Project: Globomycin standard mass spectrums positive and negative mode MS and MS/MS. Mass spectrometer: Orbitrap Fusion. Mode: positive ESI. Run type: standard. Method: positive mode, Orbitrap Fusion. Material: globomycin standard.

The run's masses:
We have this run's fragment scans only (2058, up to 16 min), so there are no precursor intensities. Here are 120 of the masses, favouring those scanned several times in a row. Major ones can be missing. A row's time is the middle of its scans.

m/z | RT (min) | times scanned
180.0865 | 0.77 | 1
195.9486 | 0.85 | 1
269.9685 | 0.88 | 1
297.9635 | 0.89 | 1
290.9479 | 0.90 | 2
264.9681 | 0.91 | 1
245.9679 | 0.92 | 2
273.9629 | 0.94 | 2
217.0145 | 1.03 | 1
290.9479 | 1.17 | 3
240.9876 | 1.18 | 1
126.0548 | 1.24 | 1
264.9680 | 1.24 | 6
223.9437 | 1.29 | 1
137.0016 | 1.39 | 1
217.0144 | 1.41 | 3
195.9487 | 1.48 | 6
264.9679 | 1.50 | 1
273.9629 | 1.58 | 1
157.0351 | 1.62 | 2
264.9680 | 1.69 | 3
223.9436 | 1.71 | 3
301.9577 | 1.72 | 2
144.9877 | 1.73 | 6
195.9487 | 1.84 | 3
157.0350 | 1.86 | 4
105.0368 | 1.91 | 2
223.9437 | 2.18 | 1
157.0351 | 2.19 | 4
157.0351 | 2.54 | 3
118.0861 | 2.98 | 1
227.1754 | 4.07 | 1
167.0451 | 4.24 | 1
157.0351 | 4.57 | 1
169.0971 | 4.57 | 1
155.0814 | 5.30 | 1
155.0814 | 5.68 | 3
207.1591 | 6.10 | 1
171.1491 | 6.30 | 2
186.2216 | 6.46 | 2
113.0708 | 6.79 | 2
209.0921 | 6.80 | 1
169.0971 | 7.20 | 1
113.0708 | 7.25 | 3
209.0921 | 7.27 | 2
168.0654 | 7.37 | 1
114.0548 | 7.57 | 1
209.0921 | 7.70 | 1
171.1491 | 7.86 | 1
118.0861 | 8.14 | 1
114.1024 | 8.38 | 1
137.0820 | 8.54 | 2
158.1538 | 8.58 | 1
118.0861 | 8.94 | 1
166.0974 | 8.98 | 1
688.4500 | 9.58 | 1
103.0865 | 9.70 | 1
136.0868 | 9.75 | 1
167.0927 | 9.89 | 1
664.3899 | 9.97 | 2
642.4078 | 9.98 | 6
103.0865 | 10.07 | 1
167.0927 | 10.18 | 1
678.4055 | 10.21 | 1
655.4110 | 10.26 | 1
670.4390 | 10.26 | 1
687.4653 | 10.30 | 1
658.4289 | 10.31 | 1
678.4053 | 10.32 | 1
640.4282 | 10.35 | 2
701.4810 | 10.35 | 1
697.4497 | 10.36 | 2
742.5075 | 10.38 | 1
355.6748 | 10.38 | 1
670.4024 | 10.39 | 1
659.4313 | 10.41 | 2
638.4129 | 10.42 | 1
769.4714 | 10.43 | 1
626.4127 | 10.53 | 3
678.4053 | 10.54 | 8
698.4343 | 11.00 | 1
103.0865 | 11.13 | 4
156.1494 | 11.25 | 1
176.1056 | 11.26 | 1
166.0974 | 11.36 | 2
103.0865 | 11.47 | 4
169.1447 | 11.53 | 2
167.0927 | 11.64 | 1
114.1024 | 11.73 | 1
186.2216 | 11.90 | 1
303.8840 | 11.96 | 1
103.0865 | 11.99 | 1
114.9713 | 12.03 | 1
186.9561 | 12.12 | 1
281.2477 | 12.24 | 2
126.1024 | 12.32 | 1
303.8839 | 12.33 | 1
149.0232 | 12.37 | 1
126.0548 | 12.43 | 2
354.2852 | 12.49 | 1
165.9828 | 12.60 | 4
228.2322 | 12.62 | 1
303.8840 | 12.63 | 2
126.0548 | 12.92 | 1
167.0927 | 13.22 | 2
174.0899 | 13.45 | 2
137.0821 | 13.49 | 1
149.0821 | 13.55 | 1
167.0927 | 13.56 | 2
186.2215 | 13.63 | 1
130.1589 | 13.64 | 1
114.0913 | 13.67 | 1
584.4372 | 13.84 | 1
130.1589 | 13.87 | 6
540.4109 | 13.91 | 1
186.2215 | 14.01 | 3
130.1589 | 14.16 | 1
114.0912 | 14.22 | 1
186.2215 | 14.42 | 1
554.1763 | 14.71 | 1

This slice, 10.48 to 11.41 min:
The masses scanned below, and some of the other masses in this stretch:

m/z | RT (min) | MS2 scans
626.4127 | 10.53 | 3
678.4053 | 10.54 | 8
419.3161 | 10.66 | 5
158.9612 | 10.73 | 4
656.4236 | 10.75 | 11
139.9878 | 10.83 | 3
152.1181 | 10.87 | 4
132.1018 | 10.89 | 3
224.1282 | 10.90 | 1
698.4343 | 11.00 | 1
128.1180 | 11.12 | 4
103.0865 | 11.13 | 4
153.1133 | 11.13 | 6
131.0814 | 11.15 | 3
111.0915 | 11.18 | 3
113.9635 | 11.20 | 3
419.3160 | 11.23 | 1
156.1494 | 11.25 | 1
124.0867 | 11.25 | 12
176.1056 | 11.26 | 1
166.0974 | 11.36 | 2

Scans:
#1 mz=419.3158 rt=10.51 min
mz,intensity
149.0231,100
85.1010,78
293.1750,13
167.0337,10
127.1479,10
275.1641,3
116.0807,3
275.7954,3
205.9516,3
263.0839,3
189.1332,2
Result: Peaks explained: 293.1750 C17H25O4+, 167.0337 C8H7O4+, 149.0231 C8H5O3+, 127.1479 C9H19+, 85.1010 C6H13+. [M+H]+ of C26H42O4; probably Diisononyl phthalate, CC(C)CCCCCCOC(=O)c1ccccc1C(=O)OCCCCCCC(C)C or a near isomer. Likely class: Benzene and substituted derivatives.
Possible structures for C26H42O4 [M+H]+ (probability): Diisononyl phthalate, CC(C)CCCCCCOC(=O)c1ccccc1C(=O)OCCCCCCC(C)C: 0.36; Bis(3,5,5-trimethylhexyl) phthalate, CC(CCOC(=O)c1ccccc1C(=O)OCCC(C)CC(C)(C)C)CC(C)(C)C: 0.08; none of these: 0.56

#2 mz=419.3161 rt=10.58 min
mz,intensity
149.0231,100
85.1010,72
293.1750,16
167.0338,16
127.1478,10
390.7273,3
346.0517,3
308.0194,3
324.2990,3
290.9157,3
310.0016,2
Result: Assigned product ions: 293.1750 C17H25O4+, 149.0231 C8H5O3+, 85.1010 C6H13+. Likely formula C26H42O4 ([M+H]+, ion C26H43O4+). Likely class: Benzene and substituted derivatives.

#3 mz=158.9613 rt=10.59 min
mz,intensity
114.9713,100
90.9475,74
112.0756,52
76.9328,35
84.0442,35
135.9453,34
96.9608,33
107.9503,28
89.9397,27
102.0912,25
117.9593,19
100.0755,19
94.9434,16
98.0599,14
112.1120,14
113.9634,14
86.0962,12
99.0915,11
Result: Reads as iron adduct ion (FeC3H5NO3+).

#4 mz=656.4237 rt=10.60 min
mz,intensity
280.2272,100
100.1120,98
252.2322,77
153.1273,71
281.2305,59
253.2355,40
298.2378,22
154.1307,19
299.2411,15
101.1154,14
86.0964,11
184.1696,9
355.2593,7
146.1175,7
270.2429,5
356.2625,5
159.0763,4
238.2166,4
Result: Fragments: 298.2378 C17H32NO3+, 280.2272 C17H30NO2+, 252.2322 C16H30NO+, 153.1273 C10H17O+, 100.1120 C6H14N+, 86.0964 C5H12N+. [M+H]+ of C32H57N5O9; a weak lead is Globomycin, CCCCCCC1OC(=O)CN=C(O)C(C(C)O)N=C(O)C(CO)N=C(O)C(C(C)CC)N=C(O)C(CC(C)C)N(C)C(=O)C1C or something close to it.
Possible structures for C32H57N5O9 [M+H]+ (probability): Globomycin, CCCCCCC1OC(=O)CN=C(O)C(C(C)O)N=C(O)C(CO)N=C(O)C(C(C)CC)N=C(O)C(CC(C)C)N(C)C(=O)C1C: 0.27; none of these: 0.73

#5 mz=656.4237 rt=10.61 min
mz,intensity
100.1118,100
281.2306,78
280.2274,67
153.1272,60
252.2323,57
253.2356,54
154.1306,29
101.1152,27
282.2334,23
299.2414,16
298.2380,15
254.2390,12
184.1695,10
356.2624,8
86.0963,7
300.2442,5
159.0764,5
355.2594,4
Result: Peaks explained: 298.2380 C17H32NO3+, 280.2274 C17H30NO2+, 252.2323 C16H30NO+, 184.1695 C11H22NO+, 153.1272 C10H17O+, 100.1118 C6H14N+. [M+H]+ of C32H57N5O9; a weak lead is Globomycin, CCCCCCC1OC(=O)CN=C(O)C(C(C)O)N=C(O)C(CO)N=C(O)C(C(C)CC)N=C(O)C(CC(C)C)N(C)C(=O)C1C or something close to it.
Possible structures for C32H57N5O9 [M+H]+ (probability): Globomycin, CCCCCCC1OC(=O)CN=C(O)C(C(C)O)N=C(O)C(CO)N=C(O)C(C(C)CC)N=C(O)C(CC(C)C)N(C)C(=O)C1C: 0.27; none of these: 0.73

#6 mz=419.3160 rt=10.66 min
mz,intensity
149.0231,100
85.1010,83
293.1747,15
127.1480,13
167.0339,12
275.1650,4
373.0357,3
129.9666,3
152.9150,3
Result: Peaks explained: 149.0231 C8H5O3+, 85.1010 C6H13+. [M+H]+ of C26H42O4; probably Diisononyl phthalate, CC(C)CCCCCCOC(=O)c1ccccc1C(=O)OCCCCCCC(C)C or a near isomer. Likely class: Benzene and substituted derivatives.
Possible structures for C26H42O4 [M+H]+ (probability): Diisononyl phthalate, CC(C)CCCCCCOC(=O)c1ccccc1C(=O)OCCCCCCC(C)C: 0.37; Bis(3,5,5-trimethylhexyl) phthalate, CC(CCOC(=O)c1ccccc1C(=O)OCCC(C)CC(C)(C)C)CC(C)(C)C: 0.08; none of these: 0.55

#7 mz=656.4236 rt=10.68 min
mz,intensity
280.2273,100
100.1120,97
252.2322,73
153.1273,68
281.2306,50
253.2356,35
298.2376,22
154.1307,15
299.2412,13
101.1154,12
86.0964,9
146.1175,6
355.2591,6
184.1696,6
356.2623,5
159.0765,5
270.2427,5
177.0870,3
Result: Fragments: 280.2273 C17H30NO2+, 252.2322 C16H30NO+, 153.1273 C10H17O+, 100.1120 C6H14N+. [M+H]+ of C32H57N5O9; a weak lead is Globomycin, CCCCCCC1OC(=O)CN=C(O)C(C(C)O)N=C(O)C(CO)N=C(O)C(C(C)CC)N=C(O)C(CC(C)C)N(C)C(=O)C1C or something close to it.
Possible structures for C32H57N5O9 [M+H]+ (probability): Globomycin, CCCCCCC1OC(=O)CN=C(O)C(C(C)O)N=C(O)C(CO)N=C(O)C(C(C)CC)N=C(O)C(CC(C)C)N(C)C(=O)C1C: 0.27; none of these: 0.73

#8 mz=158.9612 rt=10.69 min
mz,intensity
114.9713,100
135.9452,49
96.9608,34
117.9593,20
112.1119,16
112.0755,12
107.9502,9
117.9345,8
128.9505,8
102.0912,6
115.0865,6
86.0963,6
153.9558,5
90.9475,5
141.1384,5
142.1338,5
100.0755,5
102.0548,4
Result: Likely inorganic or metal-containing ion.

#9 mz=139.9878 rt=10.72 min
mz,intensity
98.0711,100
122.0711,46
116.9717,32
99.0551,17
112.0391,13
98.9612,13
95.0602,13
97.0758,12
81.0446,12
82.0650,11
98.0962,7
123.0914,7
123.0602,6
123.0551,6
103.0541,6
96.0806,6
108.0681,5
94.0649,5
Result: No confident formula. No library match.

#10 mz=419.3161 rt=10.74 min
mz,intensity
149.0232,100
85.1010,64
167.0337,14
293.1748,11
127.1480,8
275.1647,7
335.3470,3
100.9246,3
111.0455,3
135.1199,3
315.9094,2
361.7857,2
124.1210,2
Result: Assigned product ions: 293.1748 C17H25O4+, 275.1647 C17H23O3+, 167.0337 C8H7O4+, 149.0232 C8H5O3+, 127.1480 C9H19+, 85.1010 C6H13+. [M+H]+ of C26H42O4; probably Diisononyl phthalate, CC(C)CCCCCCOC(=O)c1ccccc1C(=O)OCCCCCCC(C)C or a near isomer. Likely class: Benzene and substituted derivatives.
Possible structures for C26H42O4 [M+H]+ (probability): Diisononyl phthalate, CC(C)CCCCCCOC(=O)c1ccccc1C(=O)OCCCCCCC(C)C: 0.37; Bis(3,5,5-trimethylhexyl) phthalate, CC(CCOC(=O)c1ccccc1C(=O)OCCC(C)CC(C)(C)C)CC(C)(C)C: 0.08; none of these: 0.55

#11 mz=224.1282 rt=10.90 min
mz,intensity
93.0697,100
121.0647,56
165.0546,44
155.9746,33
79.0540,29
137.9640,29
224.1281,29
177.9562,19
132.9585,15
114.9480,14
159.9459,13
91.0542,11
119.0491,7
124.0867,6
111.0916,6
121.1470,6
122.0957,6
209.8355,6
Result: Mass differences fit C3H9N to 165.0546. Fragments: 121.0647 C8H9O+, 93.0697 C7H9+. Ion formula probably C12H18NO3+.

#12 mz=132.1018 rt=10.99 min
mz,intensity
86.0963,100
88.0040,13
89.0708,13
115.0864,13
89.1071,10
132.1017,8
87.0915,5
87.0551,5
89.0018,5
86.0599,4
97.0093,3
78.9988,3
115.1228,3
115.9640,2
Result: Peaks explained: 86.0963 C5H12N+, 86.0599 C4H8NO+. Likely formula C6H13NO2 ([M+H]+, ion C6H14NO2+). Likely class: Carboxylic acids and derivatives.
Possible structures for C6H13NO2 [M+H]+ (probability): Leucine, CC(C)CC(N)C(=O)O: 0.06; Isoleucine, CCC(C)C(N)C(=O)O: 0.06; Norleucine, CCCCC(N)C(=O)O: 0.04; none of these: 0.84

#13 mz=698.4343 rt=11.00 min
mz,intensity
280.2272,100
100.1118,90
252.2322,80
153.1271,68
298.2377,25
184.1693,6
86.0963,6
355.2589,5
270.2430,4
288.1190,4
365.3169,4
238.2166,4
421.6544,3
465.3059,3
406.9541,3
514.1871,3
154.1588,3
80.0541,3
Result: Fragment formulas: 280.2272 C17H30NO2+, 100.1118 C6H14N+. Ion formula probably C34H60N5O10+.

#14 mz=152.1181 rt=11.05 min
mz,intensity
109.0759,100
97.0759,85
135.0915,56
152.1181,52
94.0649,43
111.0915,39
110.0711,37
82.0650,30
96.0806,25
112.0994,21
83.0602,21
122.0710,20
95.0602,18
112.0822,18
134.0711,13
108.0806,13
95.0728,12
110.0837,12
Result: Peaks explained: 109.0759 C6H9N2+, 97.0759 C5H9N2+. Composition C8H14N3+; not identified further.

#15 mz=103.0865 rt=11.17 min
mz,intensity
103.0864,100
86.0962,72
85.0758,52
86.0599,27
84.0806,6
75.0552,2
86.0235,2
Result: Mass differences fit NH3 to 86.0599, H2O to 85.0758. Assigned product ions: 86.0599 C4H8NO+, 85.0758 C4H9N2+. Likely formula C4H10N2O ([M+H]+, ion C4H11N2O+).

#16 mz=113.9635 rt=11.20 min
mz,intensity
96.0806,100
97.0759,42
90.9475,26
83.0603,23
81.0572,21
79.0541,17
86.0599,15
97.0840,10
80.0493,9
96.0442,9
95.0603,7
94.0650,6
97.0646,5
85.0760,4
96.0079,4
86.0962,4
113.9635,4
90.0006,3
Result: No confident formula. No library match.

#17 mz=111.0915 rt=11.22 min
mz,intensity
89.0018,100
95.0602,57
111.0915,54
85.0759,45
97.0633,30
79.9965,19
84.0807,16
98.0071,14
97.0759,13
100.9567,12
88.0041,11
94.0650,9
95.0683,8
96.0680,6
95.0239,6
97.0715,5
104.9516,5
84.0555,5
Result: Mass differences fit HCN to 84.0807. Assigned product ions: 95.0602 C5H7N2+, 85.0759 C4H9N2+, 84.0807 C5H10N+. Ion formula probably C6H11N2+. Some main peaks are unassigned, so the spectrum may be mixed.

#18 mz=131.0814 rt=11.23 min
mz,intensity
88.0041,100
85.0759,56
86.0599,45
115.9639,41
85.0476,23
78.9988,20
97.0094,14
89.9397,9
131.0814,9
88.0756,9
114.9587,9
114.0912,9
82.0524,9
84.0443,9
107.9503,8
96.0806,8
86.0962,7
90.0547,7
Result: Mass differences fit CH3NO to 86.0599, CH2O2 to 85.0759. Fragment formulas: 90.0547 C3H8NO2+, 88.0756 C4H10NO+, 86.0599 C4H8NO+, 85.0759 C4H9N2+, 84.0443 C4H6NO+. Likely formula C5H10N2O2 ([M+H]+, ion C5H11N2O2+). Some main peaks are unassigned, so the spectrum may be mixed.

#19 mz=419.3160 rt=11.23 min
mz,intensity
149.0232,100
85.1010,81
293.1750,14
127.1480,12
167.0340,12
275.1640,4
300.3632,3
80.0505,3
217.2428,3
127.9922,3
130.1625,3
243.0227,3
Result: Assigned product ions: 293.1750 C17H25O4+, 149.0232 C8H5O3+, 85.1010 C6H13+. Composition C26H43O4+; not identified further. Likely class: Benzene and substituted derivatives.

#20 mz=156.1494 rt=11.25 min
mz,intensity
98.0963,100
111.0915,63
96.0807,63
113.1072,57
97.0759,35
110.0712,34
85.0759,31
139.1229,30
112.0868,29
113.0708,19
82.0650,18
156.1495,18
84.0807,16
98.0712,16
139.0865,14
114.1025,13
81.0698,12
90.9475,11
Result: Fragments: 111.0915 C6H11N2+, 98.0963 C6H12N+, 96.0807 C6H10N+. Likely formula C8H17N3 ([M+H]+, ion C8H18N3+).

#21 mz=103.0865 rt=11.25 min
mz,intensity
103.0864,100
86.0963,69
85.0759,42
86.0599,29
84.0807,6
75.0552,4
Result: Mass differences fit NH3 to 86.0599, H2O to 85.0759. Likely formula C4H10N2O ([M+H]+, ion C4H11N2O+).

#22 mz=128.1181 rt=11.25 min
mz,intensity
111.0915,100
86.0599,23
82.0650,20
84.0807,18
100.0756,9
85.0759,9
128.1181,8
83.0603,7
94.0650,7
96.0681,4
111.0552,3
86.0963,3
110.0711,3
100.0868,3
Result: Assigned ions: 111.0915 C6H11N2+, 85.0759 C4H9N2+, 84.0807 C5H10N+, 82.0650 C5H8N+. Likely formula C6H13N3 ([M+H]+, ion C6H14N3+).

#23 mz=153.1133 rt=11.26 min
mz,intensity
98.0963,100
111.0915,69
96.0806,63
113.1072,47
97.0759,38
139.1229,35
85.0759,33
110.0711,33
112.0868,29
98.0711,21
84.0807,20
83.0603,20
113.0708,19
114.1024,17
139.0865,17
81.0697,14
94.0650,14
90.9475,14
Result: Peaks explained: 111.0915 C6H11N2+, 98.0963 C6H12N+. Composition C7H13N4+; not identified further.

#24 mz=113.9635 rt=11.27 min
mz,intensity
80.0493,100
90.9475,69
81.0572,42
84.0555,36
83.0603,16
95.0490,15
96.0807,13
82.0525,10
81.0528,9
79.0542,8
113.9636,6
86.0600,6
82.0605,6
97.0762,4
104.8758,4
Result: No confident formula. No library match.

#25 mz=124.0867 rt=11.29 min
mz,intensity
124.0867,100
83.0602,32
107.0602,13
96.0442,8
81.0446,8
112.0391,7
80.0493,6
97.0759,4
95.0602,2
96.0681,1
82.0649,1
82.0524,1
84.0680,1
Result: Composition C6H10N3+; not identified further.

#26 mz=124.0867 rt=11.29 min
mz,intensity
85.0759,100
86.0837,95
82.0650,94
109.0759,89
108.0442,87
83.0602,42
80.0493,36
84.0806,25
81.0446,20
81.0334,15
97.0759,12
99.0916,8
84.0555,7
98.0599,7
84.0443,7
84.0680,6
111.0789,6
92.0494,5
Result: Fragments: 85.0759 C4H9N2+, 83.0602 C4H7N2+, 82.0650 C5H8N+, 80.0493 C5H6N+. Composition C6H10N3+; not identified further.

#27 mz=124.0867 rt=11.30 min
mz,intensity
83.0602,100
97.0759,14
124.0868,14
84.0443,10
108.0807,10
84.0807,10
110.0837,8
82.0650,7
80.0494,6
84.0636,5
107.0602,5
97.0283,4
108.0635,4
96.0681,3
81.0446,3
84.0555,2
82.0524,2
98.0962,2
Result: Assigned product ions: 97.0759 C5H9N2+, 83.0602 C4H7N2+. Composition C6H10N3+; not identified further.

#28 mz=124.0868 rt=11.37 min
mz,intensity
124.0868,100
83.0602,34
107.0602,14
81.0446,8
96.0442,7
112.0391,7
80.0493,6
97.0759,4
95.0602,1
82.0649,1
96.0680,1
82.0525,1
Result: Peaks explained: 107.0602 C6H7N2+, 83.0602 C4H7N2+, 81.0446 C4H5N2+, 80.0493 C5H6N+. Composition C6H10N3+; not identified further.

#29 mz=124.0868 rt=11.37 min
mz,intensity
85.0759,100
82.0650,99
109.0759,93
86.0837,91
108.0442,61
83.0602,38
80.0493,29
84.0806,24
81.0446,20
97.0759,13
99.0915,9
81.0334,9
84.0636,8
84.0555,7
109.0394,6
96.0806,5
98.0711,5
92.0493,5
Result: Peaks explained: 85.0759 C4H9N2+, 83.0602 C4H7N2+, 82.0650 C5H8N+. Composition C6H10N3+; not identified further.

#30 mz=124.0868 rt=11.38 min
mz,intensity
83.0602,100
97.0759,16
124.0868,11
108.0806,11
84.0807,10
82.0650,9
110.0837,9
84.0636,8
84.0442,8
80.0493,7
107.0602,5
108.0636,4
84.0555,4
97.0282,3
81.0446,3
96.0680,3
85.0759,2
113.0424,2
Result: Fragment formulas: 97.0759 C5H9N2+, 84.0807 C5H10N+, 83.0602 C4H7N2+. Composition C6H10N3+; not identified further.

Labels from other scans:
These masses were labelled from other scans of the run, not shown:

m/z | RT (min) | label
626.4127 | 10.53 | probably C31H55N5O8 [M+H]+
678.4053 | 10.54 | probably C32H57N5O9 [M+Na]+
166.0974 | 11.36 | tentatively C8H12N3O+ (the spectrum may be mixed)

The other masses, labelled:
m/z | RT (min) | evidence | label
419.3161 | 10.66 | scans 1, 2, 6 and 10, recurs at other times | likely Diisononyl phthalate or an isomer, C26H42O4 [M+H]+, usually a lab contaminant (perhaps background, or a peak's tail)
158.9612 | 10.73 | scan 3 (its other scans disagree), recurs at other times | probably an iron adduct ion (perhaps background, or a peak's tail)
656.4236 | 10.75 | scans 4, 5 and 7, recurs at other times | tentatively Globomycin or an isomer, C32H57N5O9 [M+H]+ (perhaps background, or a peak's tail)
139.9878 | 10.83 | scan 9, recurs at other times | unassigned (perhaps background, or a peak's tail)
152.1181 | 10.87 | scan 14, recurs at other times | C8H14N3+ (perhaps background, or a peak's tail)
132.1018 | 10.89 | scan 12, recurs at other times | probably C6H13NO2 [M+H]+ (perhaps background, or a peak's tail)
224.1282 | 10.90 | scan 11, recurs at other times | tentatively C12H18NO3+ (perhaps background, or a peak's tail)
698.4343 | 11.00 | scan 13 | tentatively C34H60N5O10+
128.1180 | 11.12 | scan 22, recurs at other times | probably C6H13N3 [M+H]+ (perhaps background, or a peak's tail)
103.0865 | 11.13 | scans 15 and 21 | probably C4H10N2O [M+H]+
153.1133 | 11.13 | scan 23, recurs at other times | C7H13N4+ (perhaps background, or a peak's tail)
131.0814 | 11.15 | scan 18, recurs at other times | probably C5H10N2O2 [M+H]+ (the spectrum may be mixed) (perhaps background, or a peak's tail)
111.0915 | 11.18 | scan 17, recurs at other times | tentatively C6H11N2+ (the spectrum may be mixed) (perhaps background, or a peak's tail)
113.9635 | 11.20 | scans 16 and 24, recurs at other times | unassigned (perhaps background, or a peak's tail)
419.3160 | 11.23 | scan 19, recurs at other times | C26H43O4+ (perhaps background, or a peak's tail)
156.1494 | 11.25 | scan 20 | probably C8H17N3 [M+H]+
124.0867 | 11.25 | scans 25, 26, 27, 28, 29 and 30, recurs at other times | C6H10N3+ (perhaps background, or a peak's tail)
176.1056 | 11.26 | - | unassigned